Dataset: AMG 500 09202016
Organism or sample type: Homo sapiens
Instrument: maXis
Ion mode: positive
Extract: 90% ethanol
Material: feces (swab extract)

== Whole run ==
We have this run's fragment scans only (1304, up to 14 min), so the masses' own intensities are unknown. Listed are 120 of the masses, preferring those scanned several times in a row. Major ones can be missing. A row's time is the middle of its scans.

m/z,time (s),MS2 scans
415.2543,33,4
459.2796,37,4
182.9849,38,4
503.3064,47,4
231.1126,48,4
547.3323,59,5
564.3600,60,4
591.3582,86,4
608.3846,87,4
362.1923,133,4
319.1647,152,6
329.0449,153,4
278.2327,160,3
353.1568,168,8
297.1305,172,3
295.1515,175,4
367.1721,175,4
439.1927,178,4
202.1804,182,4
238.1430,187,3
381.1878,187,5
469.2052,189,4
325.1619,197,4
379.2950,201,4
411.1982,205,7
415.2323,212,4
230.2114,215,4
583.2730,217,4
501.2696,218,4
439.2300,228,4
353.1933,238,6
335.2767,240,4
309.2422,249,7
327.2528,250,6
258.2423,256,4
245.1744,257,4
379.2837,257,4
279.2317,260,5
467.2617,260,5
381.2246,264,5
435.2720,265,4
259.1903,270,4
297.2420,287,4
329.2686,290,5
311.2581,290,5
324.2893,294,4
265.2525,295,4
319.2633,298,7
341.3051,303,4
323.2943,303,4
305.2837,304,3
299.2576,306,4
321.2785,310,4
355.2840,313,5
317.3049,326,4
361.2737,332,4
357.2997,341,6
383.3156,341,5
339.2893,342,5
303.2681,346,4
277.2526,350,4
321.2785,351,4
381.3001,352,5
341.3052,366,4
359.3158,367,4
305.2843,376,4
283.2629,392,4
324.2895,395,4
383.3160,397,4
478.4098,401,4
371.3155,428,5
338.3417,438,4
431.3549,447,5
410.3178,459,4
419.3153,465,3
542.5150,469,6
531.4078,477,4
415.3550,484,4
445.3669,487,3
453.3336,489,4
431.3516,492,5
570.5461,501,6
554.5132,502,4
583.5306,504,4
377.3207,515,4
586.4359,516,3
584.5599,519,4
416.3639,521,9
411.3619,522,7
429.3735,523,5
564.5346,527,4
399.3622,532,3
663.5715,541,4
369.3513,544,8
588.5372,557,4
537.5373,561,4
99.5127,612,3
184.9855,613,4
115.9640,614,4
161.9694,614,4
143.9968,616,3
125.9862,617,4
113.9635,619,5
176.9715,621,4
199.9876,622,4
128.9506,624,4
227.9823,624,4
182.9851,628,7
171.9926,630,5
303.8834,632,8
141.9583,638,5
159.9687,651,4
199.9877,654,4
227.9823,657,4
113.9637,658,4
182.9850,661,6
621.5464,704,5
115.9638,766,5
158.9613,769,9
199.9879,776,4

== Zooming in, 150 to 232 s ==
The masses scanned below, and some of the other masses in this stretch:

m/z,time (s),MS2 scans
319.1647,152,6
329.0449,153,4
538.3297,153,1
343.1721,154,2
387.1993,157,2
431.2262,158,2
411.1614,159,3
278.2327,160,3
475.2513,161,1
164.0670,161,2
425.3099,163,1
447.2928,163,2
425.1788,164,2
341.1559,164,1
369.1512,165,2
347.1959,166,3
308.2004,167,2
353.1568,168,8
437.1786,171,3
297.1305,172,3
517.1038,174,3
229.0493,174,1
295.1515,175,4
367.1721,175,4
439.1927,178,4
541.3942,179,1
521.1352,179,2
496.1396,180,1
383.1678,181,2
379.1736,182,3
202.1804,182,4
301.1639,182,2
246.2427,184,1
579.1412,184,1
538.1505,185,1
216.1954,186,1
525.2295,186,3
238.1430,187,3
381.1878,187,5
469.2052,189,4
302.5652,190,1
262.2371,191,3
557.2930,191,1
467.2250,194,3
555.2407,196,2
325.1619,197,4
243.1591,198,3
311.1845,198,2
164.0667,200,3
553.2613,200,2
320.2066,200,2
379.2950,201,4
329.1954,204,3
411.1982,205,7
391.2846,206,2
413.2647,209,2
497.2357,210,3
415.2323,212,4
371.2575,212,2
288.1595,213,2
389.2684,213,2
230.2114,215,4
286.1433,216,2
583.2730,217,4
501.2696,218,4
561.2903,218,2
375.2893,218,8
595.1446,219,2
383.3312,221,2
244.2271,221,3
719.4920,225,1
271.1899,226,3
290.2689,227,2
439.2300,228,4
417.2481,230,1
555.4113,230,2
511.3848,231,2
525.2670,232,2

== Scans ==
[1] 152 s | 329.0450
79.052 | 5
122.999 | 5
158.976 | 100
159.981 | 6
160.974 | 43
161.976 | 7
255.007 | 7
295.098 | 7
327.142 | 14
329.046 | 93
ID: Ion C14H15Cl2N2O3+, likely [M+H]+ of C14H14Cl2N2O3; structure open. Class: Benzene and substituted derivatives.
Peaks: 122.999 C7H4Cl+; 158.976 C7H5Cl2+; 160.974 C4H2ClN2O3+; 255.007 C11H9Cl2N2O+ loss of C3H6O2; 329.046 C14H15Cl2N2O3+ (precursor)
Structure candidates for C14H14Cl2N2O3 [M+H]+, most likely first: OCC1COC(Cn2ccnc2)(c2ccc(Cl)cc2Cl)O1, p=0.39; other, p=0.61

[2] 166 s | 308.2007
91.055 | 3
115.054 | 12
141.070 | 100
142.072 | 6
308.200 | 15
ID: The ion is C21H26NO+.
Peaks: 115.054 C9H7+; 141.070 C11H9+; 308.200 C21H26NO+ (precursor)

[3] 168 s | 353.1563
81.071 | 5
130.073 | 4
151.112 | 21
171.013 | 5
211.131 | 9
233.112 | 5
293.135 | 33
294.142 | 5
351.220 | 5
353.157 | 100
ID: The ion is C16H26NaO7+.
Peaks: 151.112 C10H15O+; 293.135 C14H22NaO5+ loss of C2H4O2; 353.157 C16H26NaO7+ (precursor)

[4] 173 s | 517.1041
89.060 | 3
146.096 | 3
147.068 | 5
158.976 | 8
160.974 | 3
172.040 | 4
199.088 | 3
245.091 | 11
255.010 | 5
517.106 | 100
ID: Small ions: 146.096 C10H12N+, 89.060 C4H9O2+. Often a marker: 89.060 (polyethylene glycol unit); isomers are possible.

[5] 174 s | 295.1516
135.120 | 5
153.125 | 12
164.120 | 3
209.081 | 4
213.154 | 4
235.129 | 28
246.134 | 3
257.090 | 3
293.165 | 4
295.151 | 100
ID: Best ion formula, uncertain: C14H24NaO5+.
Peaks: 153.125 C8H18NaO+; 164.120 C11H16O+•; 235.129 C12H20NaO3+ loss of C2H4O2; 295.151 C14H24NaO5+ (precursor)
Structure candidates for C14H24O5 [M+Na]+, most likely first: CC(=O)OC1CC(C(C)(C)O)C(OC(C)=O)CC1C, p=0.10; other, p=0.90

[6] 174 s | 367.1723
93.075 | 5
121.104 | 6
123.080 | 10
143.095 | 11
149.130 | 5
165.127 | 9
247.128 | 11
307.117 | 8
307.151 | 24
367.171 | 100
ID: Best ion formula, uncertain: C17H28NaO7+.

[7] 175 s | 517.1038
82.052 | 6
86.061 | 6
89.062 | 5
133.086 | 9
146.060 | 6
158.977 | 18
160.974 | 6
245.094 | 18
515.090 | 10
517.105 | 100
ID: Best ion formula, uncertain: C24H23Cl2N4O5+.
Peaks: 86.061 C4H8NO+; 146.060 C9H8NO+; 158.977 C7H5Cl2+; 160.974 C4H2ClN2O3+; 517.105 C24H23Cl2N4O5+ (precursor)
Structure candidates for C24H22Cl2N4O5 [M+H]+, most likely first: O=C1NCCN(c2ccc(OCC3COC(Cn4ccnc4)(c4ccc(Cl)cc4Cl)O3)cc2)C1=O, p=0.22; other, p=0.78

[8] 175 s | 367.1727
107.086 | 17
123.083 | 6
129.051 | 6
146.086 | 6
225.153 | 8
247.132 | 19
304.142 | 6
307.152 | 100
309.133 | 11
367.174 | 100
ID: Precursor loses C2H4O2 to 307.152. Small ions: 107.086 C8H11+.

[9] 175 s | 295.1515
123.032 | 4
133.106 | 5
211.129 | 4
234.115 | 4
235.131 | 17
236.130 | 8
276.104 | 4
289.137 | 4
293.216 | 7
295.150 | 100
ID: Best ion formula, uncertain: C14H24NaO5+. This scan alone may not settle the call.

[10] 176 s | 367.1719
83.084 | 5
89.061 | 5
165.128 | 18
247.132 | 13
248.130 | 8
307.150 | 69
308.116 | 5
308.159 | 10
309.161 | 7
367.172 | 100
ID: Best ion formula, uncertain: C17H28NaO7+.
Peaks: 247.132 C15H19O3+; 307.150 C15H24NaO5+ loss of C2H4O2; 367.172 C17H28NaO7+ (precursor)

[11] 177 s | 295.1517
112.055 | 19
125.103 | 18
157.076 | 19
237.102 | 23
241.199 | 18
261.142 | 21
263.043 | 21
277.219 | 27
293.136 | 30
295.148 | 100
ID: Small ions: 157.076 C10H9N2+.

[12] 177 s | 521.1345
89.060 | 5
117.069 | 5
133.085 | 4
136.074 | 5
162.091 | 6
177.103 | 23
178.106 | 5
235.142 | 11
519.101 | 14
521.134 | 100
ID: Best ion formula, uncertain: C22H26ClN6O5S+. This scan alone may not settle the call.
Peaks: 117.069 C9H9+; 162.091 C10H12NO+; 177.103 C10H13N2O+; 521.134 C22H26ClN6O5S+ (precursor)

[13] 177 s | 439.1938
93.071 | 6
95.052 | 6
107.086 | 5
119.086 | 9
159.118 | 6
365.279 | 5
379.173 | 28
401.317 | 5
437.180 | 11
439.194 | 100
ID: Best ion formula, uncertain: C20H32NaO9+.

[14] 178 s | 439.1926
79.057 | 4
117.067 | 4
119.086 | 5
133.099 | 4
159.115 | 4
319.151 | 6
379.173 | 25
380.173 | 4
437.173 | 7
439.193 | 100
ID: Best ion formula, uncertain: C20H32NaO9+.
Peaks: 119.086 C9H11+; 319.151 C16H24NaO5+; 379.173 C18H28NaO7+ loss of C2H4O2; 439.193 C20H32NaO9+ (precursor)

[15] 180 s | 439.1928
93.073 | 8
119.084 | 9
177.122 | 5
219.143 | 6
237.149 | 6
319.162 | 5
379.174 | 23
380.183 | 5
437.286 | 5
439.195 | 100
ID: Best ion formula, uncertain: C20H32NaO9+. This scan alone may not settle the call.

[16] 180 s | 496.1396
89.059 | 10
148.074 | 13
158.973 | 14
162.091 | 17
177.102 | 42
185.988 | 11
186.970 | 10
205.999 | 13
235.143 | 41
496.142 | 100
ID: Small ions: 89.059 C4H9O2+. Often a marker: 89.059 (polyethylene glycol unit); isomers are possible.

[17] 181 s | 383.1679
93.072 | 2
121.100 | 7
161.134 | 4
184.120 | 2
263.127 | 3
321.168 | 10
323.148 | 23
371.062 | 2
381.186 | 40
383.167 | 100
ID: Ion C17H28NaO8+, likely [M+Na]+ of C17H28O8; structure open.

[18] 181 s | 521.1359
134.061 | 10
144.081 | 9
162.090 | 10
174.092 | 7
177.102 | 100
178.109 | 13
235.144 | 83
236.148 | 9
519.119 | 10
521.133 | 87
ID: Best ion formula, uncertain: C22H26ClN6O5S+.
Peaks: 134.061 C8H8NO+; 144.081 C10H10N+; 162.090 C10H12NO+; 177.102 C10H13N2O+; 178.109 C8H12N5+; 235.144 C13H19N2O2+; 521.133 C22H26ClN6O5S+ (precursor)

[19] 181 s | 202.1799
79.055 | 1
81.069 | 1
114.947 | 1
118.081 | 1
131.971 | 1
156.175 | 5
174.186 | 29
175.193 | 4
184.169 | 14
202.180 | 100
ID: Ion C11H24NO2+, likely [M+H]+ of C11H23NO2; structure open. This scan alone may not settle the call.
Peaks: 81.069 C6H9+; 156.175 C10H22N+ loss of CH2O2; 174.186 C10H24NO+ loss of CO; 184.169 C11H22NO+ loss of H2O; 202.180 C11H24NO2+ (precursor)

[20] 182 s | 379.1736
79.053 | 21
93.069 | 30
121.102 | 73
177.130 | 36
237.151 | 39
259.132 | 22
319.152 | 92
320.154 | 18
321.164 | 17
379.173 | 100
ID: Ion C18H28NaO7+, likely [M+Na]+ of C18H28O7; structure open. Class: Carboxylic acids and derivatives.
Peaks: 79.053 C6H7+; 93.069 C7H9+; 121.102 C9H13+; 259.132 C16H19O3+; 379.173 C18H28NaO7+ (precursor)

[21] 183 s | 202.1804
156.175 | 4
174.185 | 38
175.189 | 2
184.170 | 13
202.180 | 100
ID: Ion C11H24NO2+, likely [M+H]+ of C11H23NO2; structure open.
Peaks: 156.175 C10H22N+ loss of CH2O2; 174.185 C10H24NO+ loss of CO; 184.170 C11H22NO+ loss of H2O; 202.180 C11H24NO2+ (precursor)
Structure candidates for C11H23NO2 [M+H]+, most likely first: CCCCCCCCN(C=O)CCO (in silico), p=0.18; other, p=0.82

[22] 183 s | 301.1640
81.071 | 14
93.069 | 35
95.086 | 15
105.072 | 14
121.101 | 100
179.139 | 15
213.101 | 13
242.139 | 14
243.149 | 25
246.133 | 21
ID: Best ion formula, uncertain: C15H25O6+.
Peaks: 81.071 C6H9+; 93.069 C7H9+; 95.086 C7H11+; 121.101 C9H13+

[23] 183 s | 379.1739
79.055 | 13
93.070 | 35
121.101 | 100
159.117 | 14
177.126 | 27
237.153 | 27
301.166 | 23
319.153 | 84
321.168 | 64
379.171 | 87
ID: Ion C18H28NaO7+, likely [M+Na]+ of C18H28O7; structure open.
Peaks: 93.070 C7H9+; 121.101 C9H13+; 159.117 C12H15+; 177.126 C12H17O+; 319.153 C18H23O5+; 321.168 C18H25O5+; 379.171 C18H28NaO7+ (precursor)

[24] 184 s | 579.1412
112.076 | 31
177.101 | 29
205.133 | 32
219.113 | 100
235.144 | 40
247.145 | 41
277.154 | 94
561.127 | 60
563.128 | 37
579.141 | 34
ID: Small ions: 112.076 C6H10NO+. Ranked ion formulas (unconfirmed): C27H28N2NaO9S+ 0.28.

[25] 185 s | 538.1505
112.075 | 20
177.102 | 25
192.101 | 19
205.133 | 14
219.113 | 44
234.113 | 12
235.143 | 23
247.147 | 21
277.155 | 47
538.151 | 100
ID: No confident match or formula.

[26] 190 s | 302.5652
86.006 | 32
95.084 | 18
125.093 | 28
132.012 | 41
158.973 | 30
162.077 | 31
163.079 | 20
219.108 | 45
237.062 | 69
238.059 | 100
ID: Not annotated.

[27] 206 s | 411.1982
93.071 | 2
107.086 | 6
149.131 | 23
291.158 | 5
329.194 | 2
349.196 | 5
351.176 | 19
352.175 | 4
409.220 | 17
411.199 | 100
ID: Ion C19H32NaO8+, likely [M+Na]+ of C19H32O8; structure open.
Peaks: 149.131 C11H17+; 291.158 C17H23O4+; 329.194 C17H29O6+ loss of C2H3NaO2; 351.176 C17H28NaO6+ loss of C2H4O2; 411.199 C19H32NaO8+ (precursor)

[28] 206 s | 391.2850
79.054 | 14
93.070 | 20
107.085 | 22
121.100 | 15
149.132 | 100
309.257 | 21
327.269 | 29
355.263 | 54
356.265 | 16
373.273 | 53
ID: The ion is C24H39O4+.
Peaks: 79.054 C6H7+; 93.070 C7H9+; 107.085 C8H11+; 121.100 C9H13+; 149.132 C11H17+; 309.257 C23H33+; 327.269 C23H35O+ loss of CH2O2 + H2O; 355.263 C24H35O2+ loss of 2 H2O; 373.273 C24H37O3+ loss of H2O

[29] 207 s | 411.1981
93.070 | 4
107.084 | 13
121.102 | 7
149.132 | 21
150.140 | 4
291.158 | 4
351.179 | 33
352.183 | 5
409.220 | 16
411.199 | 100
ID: Ion C19H32NaO8+, likely [M+Na]+ of C19H32O8; structure open.
Peaks: 93.070 C7H9+; 121.102 C9H13+; 149.132 C11H17+; 291.158 C17H23O4+; 351.179 C19H27O6+; 411.199 C19H32NaO8+ (precursor)

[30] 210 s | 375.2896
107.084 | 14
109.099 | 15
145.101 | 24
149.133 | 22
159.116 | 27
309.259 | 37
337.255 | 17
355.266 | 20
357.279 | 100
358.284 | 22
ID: The ion is C24H39O3+.
Peaks: 107.084 C8H11+; 145.101 C11H13+; 149.133 C11H17+; 159.116 C12H15+; 357.279 C24H37O2+ loss of H2O

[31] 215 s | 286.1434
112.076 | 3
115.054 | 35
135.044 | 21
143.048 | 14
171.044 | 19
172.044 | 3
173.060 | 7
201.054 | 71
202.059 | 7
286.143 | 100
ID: [M+H]+ of Piperine (C17H19NO3); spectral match. C1CCCCN1C(=O)C=CC=Cc1ccc2c(c1)OCO2.
Peaks: 112.076 C6H10NO+; 115.054 C9H7+; 135.044 C8H7O2+; 171.044 C11H7O2+; 173.060 C11H9O2+; 201.054 C12H9O3+ loss of C5H11N; 286.143 C17H20NO3+ (precursor)

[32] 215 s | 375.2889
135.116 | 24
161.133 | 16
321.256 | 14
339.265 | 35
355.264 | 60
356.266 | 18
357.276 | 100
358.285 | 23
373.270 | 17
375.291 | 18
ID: The ion is C24H39O3+. Class: Steroids and steroid derivatives.
Peaks: 135.116 C10H15+; 161.133 C12H17+; 321.256 C24H33+ loss of 3 H2O; 357.276 C24H37O2+ loss of H2O; 358.285 C24H38O2+•; 375.291 C24H39O3+ (precursor)

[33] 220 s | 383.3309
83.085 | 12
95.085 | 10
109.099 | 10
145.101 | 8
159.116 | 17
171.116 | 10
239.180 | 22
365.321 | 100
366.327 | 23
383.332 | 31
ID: The ion is C27H43O+.

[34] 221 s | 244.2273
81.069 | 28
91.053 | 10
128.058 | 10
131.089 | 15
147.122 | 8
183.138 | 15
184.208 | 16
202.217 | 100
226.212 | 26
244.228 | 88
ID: The ion is C14H30NO2+.
Peaks: 81.069 C6H9+; 202.217 C12H28NO+ loss of C2H2O; 244.228 C14H30NO2+ (precursor)
Structure candidates for C14H29NO2 [M+H]+, most likely first: 3-dehydrotetradecasphinganine, CCCCCCCCCCCC(=O)C(N)CO, p=0.08; N-[(11R)-11-hydroxydodecyl]acetamide, CC(=O)NCCCCCCCCCCC(C)O, p=0.04; N-[(10R)-10-hydroxydodecyl]acetamide, CCC(O)CCCCCCCCCNC(C)=O, p=0.03; other, p=0.85

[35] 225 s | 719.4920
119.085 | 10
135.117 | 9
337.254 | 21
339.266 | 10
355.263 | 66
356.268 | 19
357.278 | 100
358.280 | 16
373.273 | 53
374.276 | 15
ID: Small ions: 135.117 C10H15+, 119.085 C9H11+.

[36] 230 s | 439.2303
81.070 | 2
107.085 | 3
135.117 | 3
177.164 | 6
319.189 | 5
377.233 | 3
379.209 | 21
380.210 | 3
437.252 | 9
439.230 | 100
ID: Ion C21H36NaO8+, likely [M+Na]+ of C21H36O8; structure open.
Peaks: 81.070 C6H9+; 107.085 C8H11+; 135.117 C10H15+; 177.164 C13H21+; 319.189 C19H27O4+; 379.209 C19H32NaO6+ loss of C2H4O2; 439.230 C21H36NaO8+ (precursor)

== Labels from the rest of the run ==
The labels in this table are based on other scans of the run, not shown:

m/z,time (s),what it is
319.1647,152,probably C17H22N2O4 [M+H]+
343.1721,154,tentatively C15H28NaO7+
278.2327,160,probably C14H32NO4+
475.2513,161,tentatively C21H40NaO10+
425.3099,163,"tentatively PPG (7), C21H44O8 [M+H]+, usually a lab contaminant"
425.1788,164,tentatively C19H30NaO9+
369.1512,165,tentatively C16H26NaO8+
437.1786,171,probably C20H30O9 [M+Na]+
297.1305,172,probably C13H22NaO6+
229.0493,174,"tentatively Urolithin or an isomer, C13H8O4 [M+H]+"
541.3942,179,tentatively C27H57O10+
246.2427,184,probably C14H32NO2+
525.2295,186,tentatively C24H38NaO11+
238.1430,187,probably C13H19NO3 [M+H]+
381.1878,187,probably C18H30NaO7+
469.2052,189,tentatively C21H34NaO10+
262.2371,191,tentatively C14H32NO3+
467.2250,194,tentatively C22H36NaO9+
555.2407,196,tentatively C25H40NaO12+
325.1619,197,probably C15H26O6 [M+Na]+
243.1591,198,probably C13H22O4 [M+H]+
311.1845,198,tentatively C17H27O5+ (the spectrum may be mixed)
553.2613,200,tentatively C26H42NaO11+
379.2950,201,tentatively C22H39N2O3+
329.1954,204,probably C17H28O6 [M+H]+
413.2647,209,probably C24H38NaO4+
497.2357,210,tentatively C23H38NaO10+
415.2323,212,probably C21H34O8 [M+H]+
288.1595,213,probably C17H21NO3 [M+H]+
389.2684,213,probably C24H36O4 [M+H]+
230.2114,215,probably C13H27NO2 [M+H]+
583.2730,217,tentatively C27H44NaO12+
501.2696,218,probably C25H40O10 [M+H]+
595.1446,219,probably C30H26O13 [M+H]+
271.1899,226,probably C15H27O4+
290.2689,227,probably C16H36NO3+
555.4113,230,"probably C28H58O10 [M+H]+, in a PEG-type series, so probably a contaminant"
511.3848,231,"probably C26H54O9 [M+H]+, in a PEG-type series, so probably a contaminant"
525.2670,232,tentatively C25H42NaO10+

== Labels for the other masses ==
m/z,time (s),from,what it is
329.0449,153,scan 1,probably C14H14Cl2N2O3 [M+H]+
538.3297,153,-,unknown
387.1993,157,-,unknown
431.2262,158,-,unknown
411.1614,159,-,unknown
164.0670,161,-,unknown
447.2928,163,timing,"probably [M+Na]+ of the molecule that gives 425.3099 (tentatively PPG (7)), usually a lab contaminant"
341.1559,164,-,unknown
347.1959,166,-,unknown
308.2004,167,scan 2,C21H26NO+
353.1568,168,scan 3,C16H26NaO7+
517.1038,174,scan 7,tentatively C24H23Cl2N4O5+
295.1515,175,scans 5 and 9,tentatively C14H24NaO5+
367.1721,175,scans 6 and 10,tentatively C17H28NaO7+
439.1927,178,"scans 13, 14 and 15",tentatively C20H32NaO9+
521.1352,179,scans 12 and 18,tentatively C22H26ClN6O5S+
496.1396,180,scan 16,unknown
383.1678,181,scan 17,probably C17H28O8 [M+Na]+
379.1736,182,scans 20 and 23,probably C18H28O7 [M+Na]+
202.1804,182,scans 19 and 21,probably C11H23NO2 [M+H]+
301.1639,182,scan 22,tentatively C15H25O6+
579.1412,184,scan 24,unknown
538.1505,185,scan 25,unknown
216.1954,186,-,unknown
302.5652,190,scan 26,unknown
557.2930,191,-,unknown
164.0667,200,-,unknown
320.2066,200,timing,probably [M+NH4]+ of the molecule that gives 325.1619 (C15H26O6)
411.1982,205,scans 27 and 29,probably C19H32O8 [M+Na]+
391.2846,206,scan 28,C24H39O4+
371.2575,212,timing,probably [M+H-H2O]+ of the molecule that gives 389.2684 (C24H36O4)
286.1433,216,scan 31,"putatively Piperine, C17H19NO3 [M+H]+"
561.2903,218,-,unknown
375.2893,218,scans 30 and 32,C24H39O3+
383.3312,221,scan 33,probably C27H43O+
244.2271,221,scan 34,C14H30NO2+
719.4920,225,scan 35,unknown
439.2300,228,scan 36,probably C21H36O8 [M+Na]+
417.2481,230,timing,probably [M+H]+ of the molecule that gives 439.2300 (C21H36O8)

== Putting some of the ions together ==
- At 163 s, 2 masses probably come from one molecule, tentatively PPG (7) (C21H44O8), usually a lab contaminant: 425.3099 [M+H]+ and 447.2928 [M+Na]+.
- At 197 s, 2 masses probably come from one molecule, C15H26O6: 325.1619 [M+Na]+ and 320.2066 [M+NH4]+.
- At 213 s, 2 masses probably come from one molecule, C24H36O4: 389.2684 [M+H]+ and 371.2575 [M+H-H2O]+.
- At 228 s, 2 masses probably come from one molecule, C21H36O8: 439.2300 [M+Na]+ and 417.2481 [M+H]+.